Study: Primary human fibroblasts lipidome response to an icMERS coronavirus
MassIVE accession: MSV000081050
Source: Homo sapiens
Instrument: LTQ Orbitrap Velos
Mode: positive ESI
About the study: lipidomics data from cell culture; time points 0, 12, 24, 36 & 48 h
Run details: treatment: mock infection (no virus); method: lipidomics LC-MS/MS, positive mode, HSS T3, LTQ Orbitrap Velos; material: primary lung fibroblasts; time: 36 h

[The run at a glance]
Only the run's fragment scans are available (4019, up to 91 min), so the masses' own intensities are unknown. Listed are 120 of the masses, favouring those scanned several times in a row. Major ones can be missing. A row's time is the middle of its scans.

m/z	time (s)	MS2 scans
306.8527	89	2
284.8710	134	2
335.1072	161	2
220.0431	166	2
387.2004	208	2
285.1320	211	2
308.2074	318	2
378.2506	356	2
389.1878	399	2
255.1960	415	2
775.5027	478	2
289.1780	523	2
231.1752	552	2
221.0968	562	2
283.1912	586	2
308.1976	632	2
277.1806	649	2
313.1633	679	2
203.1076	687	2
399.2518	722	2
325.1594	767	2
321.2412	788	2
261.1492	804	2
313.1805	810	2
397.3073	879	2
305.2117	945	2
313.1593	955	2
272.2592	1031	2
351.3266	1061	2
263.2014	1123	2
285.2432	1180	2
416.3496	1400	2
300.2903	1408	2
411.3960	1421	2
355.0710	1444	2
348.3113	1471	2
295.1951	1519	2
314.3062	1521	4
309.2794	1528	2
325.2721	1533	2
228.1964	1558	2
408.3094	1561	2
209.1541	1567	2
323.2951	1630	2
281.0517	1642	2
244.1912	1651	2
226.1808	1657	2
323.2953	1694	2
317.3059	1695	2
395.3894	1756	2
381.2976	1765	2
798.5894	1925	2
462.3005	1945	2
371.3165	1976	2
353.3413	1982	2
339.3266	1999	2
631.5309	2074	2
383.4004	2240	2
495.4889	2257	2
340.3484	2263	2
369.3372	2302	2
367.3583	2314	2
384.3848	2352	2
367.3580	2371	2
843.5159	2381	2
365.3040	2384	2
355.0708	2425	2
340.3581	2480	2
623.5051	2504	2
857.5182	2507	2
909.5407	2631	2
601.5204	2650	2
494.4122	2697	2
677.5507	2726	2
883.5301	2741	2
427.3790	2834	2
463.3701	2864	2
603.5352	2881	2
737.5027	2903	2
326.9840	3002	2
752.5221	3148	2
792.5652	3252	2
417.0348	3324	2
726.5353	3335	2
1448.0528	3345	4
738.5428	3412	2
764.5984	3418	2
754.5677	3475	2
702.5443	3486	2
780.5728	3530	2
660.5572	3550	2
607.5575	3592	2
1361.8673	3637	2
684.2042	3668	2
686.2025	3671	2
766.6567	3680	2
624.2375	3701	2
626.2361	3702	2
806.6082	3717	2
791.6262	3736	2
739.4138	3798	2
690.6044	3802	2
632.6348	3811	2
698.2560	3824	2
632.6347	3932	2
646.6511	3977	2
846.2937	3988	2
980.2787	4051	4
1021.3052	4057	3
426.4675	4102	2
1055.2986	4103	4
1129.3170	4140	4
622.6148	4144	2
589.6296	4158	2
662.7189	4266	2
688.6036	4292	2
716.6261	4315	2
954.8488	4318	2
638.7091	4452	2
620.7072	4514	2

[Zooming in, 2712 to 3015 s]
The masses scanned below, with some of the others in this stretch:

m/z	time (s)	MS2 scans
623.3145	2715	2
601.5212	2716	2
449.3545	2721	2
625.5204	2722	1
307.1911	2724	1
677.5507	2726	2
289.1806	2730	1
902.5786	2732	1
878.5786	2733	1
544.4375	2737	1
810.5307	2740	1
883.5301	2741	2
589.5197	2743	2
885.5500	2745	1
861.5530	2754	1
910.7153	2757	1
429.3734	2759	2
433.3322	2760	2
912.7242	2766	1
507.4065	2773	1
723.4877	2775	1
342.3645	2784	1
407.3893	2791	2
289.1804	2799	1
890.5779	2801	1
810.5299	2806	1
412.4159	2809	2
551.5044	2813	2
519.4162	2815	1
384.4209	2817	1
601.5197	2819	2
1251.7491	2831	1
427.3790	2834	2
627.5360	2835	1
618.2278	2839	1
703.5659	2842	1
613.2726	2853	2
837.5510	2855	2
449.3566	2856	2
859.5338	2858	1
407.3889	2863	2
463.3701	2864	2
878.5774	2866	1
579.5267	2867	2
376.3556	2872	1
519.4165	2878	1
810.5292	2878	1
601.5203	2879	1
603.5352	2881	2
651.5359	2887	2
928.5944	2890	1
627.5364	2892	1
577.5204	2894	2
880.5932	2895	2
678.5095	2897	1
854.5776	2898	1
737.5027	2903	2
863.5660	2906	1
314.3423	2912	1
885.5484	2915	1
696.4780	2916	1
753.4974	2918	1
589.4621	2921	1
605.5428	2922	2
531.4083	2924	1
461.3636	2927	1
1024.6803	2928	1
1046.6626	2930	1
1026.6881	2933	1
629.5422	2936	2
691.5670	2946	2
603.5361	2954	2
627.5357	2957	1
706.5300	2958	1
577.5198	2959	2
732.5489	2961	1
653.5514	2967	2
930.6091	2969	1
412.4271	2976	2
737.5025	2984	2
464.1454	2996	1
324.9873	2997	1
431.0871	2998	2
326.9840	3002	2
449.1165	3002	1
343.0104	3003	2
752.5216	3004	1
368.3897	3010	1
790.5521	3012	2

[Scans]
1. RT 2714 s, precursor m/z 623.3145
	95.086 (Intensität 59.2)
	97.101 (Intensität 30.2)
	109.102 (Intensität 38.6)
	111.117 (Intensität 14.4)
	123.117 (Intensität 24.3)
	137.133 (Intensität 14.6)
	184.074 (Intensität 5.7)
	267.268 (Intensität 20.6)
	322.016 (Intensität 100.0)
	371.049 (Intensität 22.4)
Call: Small ions: 137.133 C10H17+, 123.117 C9H15+, 111.117 C8H15+, 109.102 C8H13+, 97.101 C7H13+, 95.086 C7H11+. No confident formula. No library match.

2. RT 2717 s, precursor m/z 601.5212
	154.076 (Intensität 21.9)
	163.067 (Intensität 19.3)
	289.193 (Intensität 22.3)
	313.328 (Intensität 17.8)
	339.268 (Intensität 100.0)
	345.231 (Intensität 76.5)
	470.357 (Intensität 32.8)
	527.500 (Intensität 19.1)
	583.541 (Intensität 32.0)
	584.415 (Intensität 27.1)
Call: Composition C39H69O4+; not identified further. This scan alone may not settle the call. Much of the strong signal is not assigned to this ion.

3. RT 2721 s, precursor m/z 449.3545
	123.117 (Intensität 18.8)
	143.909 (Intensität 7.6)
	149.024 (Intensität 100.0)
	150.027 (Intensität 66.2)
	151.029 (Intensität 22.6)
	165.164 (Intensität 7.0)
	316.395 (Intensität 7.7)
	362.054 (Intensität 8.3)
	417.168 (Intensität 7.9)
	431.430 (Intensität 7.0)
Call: Small ions: 165.164 C12H21+, 123.117 C9H15+. No confident formula. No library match.

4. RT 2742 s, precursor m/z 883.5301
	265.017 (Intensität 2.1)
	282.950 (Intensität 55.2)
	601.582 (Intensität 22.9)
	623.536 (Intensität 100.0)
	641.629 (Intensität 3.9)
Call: Composition C45H81NaO13P+; not identified further. This scan alone may not settle the call.

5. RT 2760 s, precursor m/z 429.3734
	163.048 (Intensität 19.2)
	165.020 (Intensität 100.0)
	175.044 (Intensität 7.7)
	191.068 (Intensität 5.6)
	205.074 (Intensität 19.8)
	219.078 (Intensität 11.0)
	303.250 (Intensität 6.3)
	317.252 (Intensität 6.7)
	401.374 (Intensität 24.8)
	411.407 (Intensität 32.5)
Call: Composition C29H49O2+; not identified further. This scan alone may not settle the call. Much of the strong signal is not assigned to this ion.

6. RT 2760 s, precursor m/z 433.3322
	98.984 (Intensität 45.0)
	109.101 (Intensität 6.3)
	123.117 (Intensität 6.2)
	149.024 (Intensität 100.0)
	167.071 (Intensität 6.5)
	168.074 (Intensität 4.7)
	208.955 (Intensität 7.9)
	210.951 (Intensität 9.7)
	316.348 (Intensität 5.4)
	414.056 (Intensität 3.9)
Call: Ion formula probably C27H45O4+.
Ranked candidates for C27H44O4 [M+H]+:
2-O-decyl 1-O-nonyl benzene-1,2-dicarboxylate, CCCCCCCCCCOC(=O)c1ccccc1C(=O)OCCCCCCCCC: 16%
something else: 84%
Assigned peaks:
167.071 = C9H11O3+
149.024 = C8H5O3+
123.117 = C9H15+
109.101 = C8H13+

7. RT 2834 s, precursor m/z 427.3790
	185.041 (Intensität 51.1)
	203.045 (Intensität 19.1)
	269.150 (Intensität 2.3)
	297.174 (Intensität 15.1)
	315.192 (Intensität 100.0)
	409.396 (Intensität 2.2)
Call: Composition C26H51O4+; not identified further. This scan alone may not settle the call. Much of the strong signal is not assigned to this ion.

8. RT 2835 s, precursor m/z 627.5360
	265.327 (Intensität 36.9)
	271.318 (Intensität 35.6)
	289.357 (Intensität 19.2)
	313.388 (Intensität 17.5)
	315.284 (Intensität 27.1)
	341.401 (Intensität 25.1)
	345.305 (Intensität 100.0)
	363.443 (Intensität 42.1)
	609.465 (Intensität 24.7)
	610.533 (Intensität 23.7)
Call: Ion formula probably C41H71O4+. Much of the strong signal is not assigned to this ion.

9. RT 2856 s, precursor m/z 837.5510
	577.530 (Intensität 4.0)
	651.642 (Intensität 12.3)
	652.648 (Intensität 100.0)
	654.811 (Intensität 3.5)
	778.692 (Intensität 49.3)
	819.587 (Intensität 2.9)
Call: Ion formula probably C43H82O13P+. Another ion of the same compound would help confirm this. Much of the strong signal is not assigned to this ion.

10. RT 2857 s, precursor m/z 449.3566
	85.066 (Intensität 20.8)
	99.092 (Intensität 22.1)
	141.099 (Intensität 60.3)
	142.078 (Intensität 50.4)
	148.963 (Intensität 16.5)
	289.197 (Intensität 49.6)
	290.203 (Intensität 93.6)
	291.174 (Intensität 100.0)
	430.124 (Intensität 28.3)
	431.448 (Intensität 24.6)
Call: Small ions: 99.092 C5H11N2+. No confident formula. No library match.

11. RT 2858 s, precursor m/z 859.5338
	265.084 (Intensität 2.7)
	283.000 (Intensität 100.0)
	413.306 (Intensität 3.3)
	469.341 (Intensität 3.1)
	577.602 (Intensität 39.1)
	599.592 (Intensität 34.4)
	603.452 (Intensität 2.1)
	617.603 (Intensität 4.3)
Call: Tentatively the lipid PI 34:1 (C43H81O13P, [M+Na]+). This scan alone may not settle the call.

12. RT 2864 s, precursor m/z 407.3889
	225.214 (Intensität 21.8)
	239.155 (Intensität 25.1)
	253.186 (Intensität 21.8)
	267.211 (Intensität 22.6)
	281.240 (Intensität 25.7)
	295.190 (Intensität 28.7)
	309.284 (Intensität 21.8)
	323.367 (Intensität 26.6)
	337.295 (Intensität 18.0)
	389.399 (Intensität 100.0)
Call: Composition C27H51O2+; not identified further. This scan alone may not settle the call. Much of the strong signal is not assigned to this ion.

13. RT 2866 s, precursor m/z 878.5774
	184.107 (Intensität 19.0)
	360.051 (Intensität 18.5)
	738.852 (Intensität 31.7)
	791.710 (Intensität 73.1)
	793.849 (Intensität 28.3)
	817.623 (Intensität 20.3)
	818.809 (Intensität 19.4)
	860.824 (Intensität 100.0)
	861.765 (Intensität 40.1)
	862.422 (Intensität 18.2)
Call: Ion formula probably C45H85NO13P+. Much of the strong signal is not assigned to this ion.

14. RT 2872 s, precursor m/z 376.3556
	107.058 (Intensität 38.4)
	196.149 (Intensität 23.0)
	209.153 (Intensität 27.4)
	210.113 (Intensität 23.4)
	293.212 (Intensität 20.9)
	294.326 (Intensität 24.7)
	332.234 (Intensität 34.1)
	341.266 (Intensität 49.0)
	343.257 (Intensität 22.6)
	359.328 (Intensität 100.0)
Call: Neutral losses: NH3 to 359.328. No confident formula. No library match.

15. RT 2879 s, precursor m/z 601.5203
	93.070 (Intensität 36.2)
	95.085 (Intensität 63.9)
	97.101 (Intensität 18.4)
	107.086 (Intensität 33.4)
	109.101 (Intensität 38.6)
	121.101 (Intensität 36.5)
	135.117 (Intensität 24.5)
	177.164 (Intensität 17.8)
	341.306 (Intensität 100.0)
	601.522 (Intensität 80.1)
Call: Ion formula probably C39H69O4+.
Assigned peaks:
601.522 = C39H69O4+ precursor
341.306 = C21H41O3+
177.164 = C13H21+
135.117 = C10H15+
121.101 = C9H13+
109.101 = C8H13+
107.086 = C8H11+
97.101 = C7H13+
95.085 = C7H11+
93.070 = C7H9+

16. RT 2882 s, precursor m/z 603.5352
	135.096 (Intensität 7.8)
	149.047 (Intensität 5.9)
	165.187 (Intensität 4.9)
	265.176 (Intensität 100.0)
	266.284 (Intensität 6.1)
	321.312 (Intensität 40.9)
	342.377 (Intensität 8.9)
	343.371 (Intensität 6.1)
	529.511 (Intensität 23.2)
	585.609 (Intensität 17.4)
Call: Composition C39H71O4+; not identified further. This scan alone may not settle the call. Much of the strong signal is not assigned to this ion.

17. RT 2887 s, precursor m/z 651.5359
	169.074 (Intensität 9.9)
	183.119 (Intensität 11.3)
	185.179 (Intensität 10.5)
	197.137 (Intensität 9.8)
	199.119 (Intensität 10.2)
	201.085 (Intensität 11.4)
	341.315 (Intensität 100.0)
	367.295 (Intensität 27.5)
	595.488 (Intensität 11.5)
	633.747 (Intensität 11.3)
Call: Composition C43H71O4+; not identified further. This scan alone may not settle the call. Much of the strong signal is not assigned to this ion.

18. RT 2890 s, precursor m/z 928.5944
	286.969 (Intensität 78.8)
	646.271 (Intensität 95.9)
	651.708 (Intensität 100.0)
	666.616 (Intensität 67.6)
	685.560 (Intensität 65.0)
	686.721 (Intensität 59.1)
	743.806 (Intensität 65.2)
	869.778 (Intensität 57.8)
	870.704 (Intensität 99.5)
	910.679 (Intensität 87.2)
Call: Ion formula probably C49H87NO13P+. This scan alone may not settle the call.

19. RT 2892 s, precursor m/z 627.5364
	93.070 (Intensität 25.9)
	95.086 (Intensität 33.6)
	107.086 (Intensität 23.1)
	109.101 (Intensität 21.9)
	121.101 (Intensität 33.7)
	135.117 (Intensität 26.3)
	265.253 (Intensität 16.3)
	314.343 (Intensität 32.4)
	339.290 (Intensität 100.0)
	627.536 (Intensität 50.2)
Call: Ion formula probably C41H71O4+.
Assigned peaks:
627.536 = C41H71O4+ precursor
339.290 = C21H39O3+
265.253 = C18H33O+
135.117 = C10H15+
121.101 = C9H13+
109.101 = C8H13+
107.086 = C8H11+
95.086 = C7H11+
93.070 = C7H9+

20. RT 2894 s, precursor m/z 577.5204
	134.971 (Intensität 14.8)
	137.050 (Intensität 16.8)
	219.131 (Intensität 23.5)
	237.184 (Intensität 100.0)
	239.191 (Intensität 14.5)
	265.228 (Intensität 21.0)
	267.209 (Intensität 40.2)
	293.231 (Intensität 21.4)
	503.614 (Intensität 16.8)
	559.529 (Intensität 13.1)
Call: Composition C37H69O4+; not identified further. This scan alone may not settle the call.

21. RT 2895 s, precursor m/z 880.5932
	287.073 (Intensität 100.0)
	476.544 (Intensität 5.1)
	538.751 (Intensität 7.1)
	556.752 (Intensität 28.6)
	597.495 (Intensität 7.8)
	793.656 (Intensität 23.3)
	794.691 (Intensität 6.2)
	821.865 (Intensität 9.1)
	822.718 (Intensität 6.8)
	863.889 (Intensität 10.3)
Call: Ion formula probably C45H87NO13P+.

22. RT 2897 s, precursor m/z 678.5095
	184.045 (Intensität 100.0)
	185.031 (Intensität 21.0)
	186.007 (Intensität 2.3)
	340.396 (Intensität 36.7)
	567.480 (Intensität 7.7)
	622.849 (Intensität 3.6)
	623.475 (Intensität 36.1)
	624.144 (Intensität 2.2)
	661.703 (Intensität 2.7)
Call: Composition C36H73NO8P+; not identified further. Class: Glycerophospholipids. This scan alone may not settle the call.

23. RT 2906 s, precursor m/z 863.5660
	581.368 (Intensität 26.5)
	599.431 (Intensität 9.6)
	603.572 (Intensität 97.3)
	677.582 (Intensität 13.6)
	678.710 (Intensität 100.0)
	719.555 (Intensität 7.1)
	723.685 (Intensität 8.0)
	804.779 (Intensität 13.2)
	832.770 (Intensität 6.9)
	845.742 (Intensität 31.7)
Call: Ion formula probably C45H84O13P+. Another ion of the same compound would help confirm this. Much of the strong signal is not assigned to this ion.

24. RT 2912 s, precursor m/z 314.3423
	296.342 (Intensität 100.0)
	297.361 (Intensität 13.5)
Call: Ion formula probably C20H44NO+. Much of the strong signal is not assigned to this ion.

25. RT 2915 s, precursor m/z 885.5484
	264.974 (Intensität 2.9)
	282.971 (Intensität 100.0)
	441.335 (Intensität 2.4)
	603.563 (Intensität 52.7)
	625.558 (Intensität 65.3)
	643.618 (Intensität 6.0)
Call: Ion formula probably C45H83NaO13P+. This scan alone may not settle the call.
Assigned peaks:
625.558 = C42H73O3+

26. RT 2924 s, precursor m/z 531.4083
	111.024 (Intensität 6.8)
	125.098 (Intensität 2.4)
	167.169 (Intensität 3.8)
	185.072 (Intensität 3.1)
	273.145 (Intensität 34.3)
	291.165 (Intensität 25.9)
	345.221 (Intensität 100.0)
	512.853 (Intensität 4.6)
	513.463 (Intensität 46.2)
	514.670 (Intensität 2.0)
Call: Ion formula probably C30H59O5S+. This scan alone may not settle the call. Much of the strong signal is not assigned to this ion.

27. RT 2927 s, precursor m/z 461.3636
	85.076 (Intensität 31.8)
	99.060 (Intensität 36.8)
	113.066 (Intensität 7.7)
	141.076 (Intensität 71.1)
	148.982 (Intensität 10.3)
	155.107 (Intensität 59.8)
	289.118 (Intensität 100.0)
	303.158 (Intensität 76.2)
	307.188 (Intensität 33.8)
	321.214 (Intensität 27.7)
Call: Small ions: 155.107 C9H15O2+, 85.076 C4H9N2+. No confident formula. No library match.

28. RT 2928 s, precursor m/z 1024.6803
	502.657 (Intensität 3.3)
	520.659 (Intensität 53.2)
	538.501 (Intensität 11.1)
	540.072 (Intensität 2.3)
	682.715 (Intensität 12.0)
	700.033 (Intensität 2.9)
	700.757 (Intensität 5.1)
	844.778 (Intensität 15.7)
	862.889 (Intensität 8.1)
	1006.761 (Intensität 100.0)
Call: Ion formula probably C52H98NO18+. This scan alone may not settle the call. Much of the strong signal is not assigned to this ion.

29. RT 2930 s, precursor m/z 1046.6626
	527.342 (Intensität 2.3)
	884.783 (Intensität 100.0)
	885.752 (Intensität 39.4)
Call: Ion formula probably C52H97NNaO18+. Another ion of the same compound would help confirm this.

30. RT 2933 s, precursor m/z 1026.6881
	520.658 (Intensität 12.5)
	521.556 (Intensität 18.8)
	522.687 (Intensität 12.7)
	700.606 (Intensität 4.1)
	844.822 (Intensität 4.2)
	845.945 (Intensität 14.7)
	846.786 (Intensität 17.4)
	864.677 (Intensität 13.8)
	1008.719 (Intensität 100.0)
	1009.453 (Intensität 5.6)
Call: Ion formula probably C52H98NO18+. The selected precursor is its M+2 isotope peak.

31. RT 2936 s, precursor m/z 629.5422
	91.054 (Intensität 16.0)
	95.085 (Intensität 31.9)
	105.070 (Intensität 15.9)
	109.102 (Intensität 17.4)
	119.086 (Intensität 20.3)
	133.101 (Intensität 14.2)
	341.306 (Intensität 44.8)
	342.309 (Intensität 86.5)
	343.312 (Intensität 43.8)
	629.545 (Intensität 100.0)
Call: Small ions: 133.101 C10H13+, 119.086 C9H11+, 109.102 C8H13+, 105.070 C8H9+, 95.085 C7H11+, 91.054 C7H7+. Commonly read as 91.054 (benzyl or tropylium), though other structures fit. No confident formula. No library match.

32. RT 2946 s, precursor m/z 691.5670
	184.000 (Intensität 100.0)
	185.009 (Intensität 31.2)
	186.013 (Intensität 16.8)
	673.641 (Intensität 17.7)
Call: Tentatively the lipid PE-Cer 36:1;O2 (C38H77N2O6P, [M+H]+). The selected precursor is its M+2 isotope peak.

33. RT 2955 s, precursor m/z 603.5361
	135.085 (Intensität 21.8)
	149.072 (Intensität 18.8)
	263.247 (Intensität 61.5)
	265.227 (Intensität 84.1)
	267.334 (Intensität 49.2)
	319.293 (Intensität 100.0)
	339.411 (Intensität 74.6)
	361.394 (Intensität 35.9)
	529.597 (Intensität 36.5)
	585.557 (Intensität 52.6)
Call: Ion formula probably C39H71O4+. Much of the strong signal is not assigned to this ion.

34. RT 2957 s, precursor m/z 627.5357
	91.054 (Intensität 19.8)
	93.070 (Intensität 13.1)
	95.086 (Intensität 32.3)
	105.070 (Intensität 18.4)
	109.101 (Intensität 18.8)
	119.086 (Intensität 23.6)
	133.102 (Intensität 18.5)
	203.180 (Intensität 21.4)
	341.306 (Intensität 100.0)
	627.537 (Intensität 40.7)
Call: Ion formula probably C41H71O4+.
Assigned peaks:
627.537 = C41H71O4+ precursor
341.306 = C21H41O3+
203.180 = C15H23+
133.102 = C10H13+
119.086 = C9H11+
109.101 = C8H13+
105.070 = C8H9+
95.086 = C7H11+
93.070 = C7H9+
91.054 = C7H7+

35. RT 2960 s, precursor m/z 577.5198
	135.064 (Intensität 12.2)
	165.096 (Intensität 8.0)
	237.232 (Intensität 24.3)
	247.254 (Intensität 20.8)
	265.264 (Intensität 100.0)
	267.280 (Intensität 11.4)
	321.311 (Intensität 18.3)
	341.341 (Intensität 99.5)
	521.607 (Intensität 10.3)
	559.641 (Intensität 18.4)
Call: Composition C37H69O4+; not identified further. This scan alone may not settle the call.

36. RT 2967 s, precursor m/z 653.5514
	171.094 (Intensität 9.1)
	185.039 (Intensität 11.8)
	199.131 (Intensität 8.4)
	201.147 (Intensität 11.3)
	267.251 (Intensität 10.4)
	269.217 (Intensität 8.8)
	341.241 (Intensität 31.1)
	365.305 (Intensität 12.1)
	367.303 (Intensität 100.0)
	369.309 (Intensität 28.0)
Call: Composition C43H73O4+; not identified further. This scan alone may not settle the call.

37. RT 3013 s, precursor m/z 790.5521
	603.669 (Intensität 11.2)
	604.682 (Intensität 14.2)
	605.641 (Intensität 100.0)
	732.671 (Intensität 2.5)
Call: Ion formula probably C42H79NO10P+. The selected precursor is its M+2 isotope peak.

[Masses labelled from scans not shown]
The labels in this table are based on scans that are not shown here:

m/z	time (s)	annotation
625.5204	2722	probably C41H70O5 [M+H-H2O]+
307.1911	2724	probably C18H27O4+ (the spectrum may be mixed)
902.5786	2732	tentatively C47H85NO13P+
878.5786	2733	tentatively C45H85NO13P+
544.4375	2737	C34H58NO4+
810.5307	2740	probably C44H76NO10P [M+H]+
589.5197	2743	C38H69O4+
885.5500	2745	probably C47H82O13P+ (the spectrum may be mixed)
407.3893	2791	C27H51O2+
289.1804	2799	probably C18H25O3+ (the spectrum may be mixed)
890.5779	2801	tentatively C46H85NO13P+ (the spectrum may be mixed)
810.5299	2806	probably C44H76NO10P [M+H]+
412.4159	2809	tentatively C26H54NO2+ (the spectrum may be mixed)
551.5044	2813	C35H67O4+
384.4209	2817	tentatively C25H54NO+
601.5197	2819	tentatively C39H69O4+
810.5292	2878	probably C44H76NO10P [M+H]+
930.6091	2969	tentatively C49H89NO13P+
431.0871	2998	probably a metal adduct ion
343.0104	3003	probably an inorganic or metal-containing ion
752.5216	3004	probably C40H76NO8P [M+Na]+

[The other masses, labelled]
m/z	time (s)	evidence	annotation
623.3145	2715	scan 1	unknown
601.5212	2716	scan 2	probably C39H69O4+ (the spectrum may be mixed)
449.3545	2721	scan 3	unknown
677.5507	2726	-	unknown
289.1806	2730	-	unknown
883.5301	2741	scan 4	probably C45H81NaO13P+
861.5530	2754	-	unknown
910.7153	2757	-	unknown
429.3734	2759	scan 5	probably C29H49O2+ (the spectrum may be mixed)
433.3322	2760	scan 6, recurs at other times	tentatively C27H45O4+ (perhaps background, or a peak's tail)
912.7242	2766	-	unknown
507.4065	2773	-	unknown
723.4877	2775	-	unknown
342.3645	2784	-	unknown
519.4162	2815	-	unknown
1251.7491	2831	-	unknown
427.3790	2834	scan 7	probably C26H51O4+ (the spectrum may be mixed)
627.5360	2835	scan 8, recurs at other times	tentatively C41H71O4+ (the spectrum may be mixed) (perhaps background, or a peak's tail)
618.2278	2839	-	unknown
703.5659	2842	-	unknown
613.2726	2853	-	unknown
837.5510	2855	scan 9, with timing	probably [M+H]+ of the molecule that gives 859.5338 (tentatively PI 34:1)
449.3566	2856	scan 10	unknown
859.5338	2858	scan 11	tentatively PI 34:1, C43H81O13P [M+Na]+
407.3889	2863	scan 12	probably C27H51O2+ (the spectrum may be mixed)
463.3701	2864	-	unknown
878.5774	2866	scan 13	tentatively C45H85NO13P+ (the spectrum may be mixed)
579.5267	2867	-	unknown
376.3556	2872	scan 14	unknown
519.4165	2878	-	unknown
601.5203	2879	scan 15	tentatively C39H69O4+
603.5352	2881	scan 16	probably C39H71O4+ (the spectrum may be mixed)
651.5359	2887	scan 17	probably C43H71O4+ (the spectrum may be mixed)
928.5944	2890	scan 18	tentatively C49H87NO13P+
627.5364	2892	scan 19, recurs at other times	tentatively C41H71O4+ (perhaps background, or a peak's tail)
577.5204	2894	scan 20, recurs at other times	probably C37H69O4+ (perhaps background, or a peak's tail)
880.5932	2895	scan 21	tentatively C45H87NO13P+
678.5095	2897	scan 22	probably C36H73NO8P+
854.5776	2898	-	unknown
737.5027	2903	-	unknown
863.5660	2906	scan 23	tentatively C45H84O13P+ (the spectrum may be mixed)
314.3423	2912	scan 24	tentatively C20H44NO+ (the spectrum may be mixed)
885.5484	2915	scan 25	tentatively C45H83NaO13P+
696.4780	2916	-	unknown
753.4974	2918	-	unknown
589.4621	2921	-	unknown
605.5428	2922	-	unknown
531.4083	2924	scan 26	tentatively C30H59O5S+ (the spectrum may be mixed)
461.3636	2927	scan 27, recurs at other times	unknown (perhaps background, or a peak's tail)
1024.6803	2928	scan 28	tentatively C52H98NO18+ (the spectrum may be mixed)
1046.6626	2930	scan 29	tentatively C52H97NNaO18+
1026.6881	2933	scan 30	perhaps an isotope peak of C52H98NO18+
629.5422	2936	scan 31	unknown
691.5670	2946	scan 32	perhaps an isotope peak of C38H78N2O6P+
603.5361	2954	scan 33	tentatively C39H71O4+ (the spectrum may be mixed)
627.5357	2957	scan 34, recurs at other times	tentatively C41H71O4+ (perhaps background, or a peak's tail)
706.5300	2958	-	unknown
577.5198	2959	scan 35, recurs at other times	probably C37H69O4+ (perhaps background, or a peak's tail)
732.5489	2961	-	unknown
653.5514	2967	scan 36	probably C43H73O4+
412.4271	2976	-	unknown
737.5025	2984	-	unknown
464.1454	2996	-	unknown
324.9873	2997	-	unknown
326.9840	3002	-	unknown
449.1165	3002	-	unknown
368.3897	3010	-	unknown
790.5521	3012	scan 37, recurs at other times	perhaps an isotope peak of C42H79NO10P+ (perhaps background, or a peak's tail)

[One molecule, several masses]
- At 2858 s, 2 masses probably come from one molecule, tentatively PI 34:1 (C43H81O13P): 859.5338 [M+Na]+ and 837.5510 [M+H]+.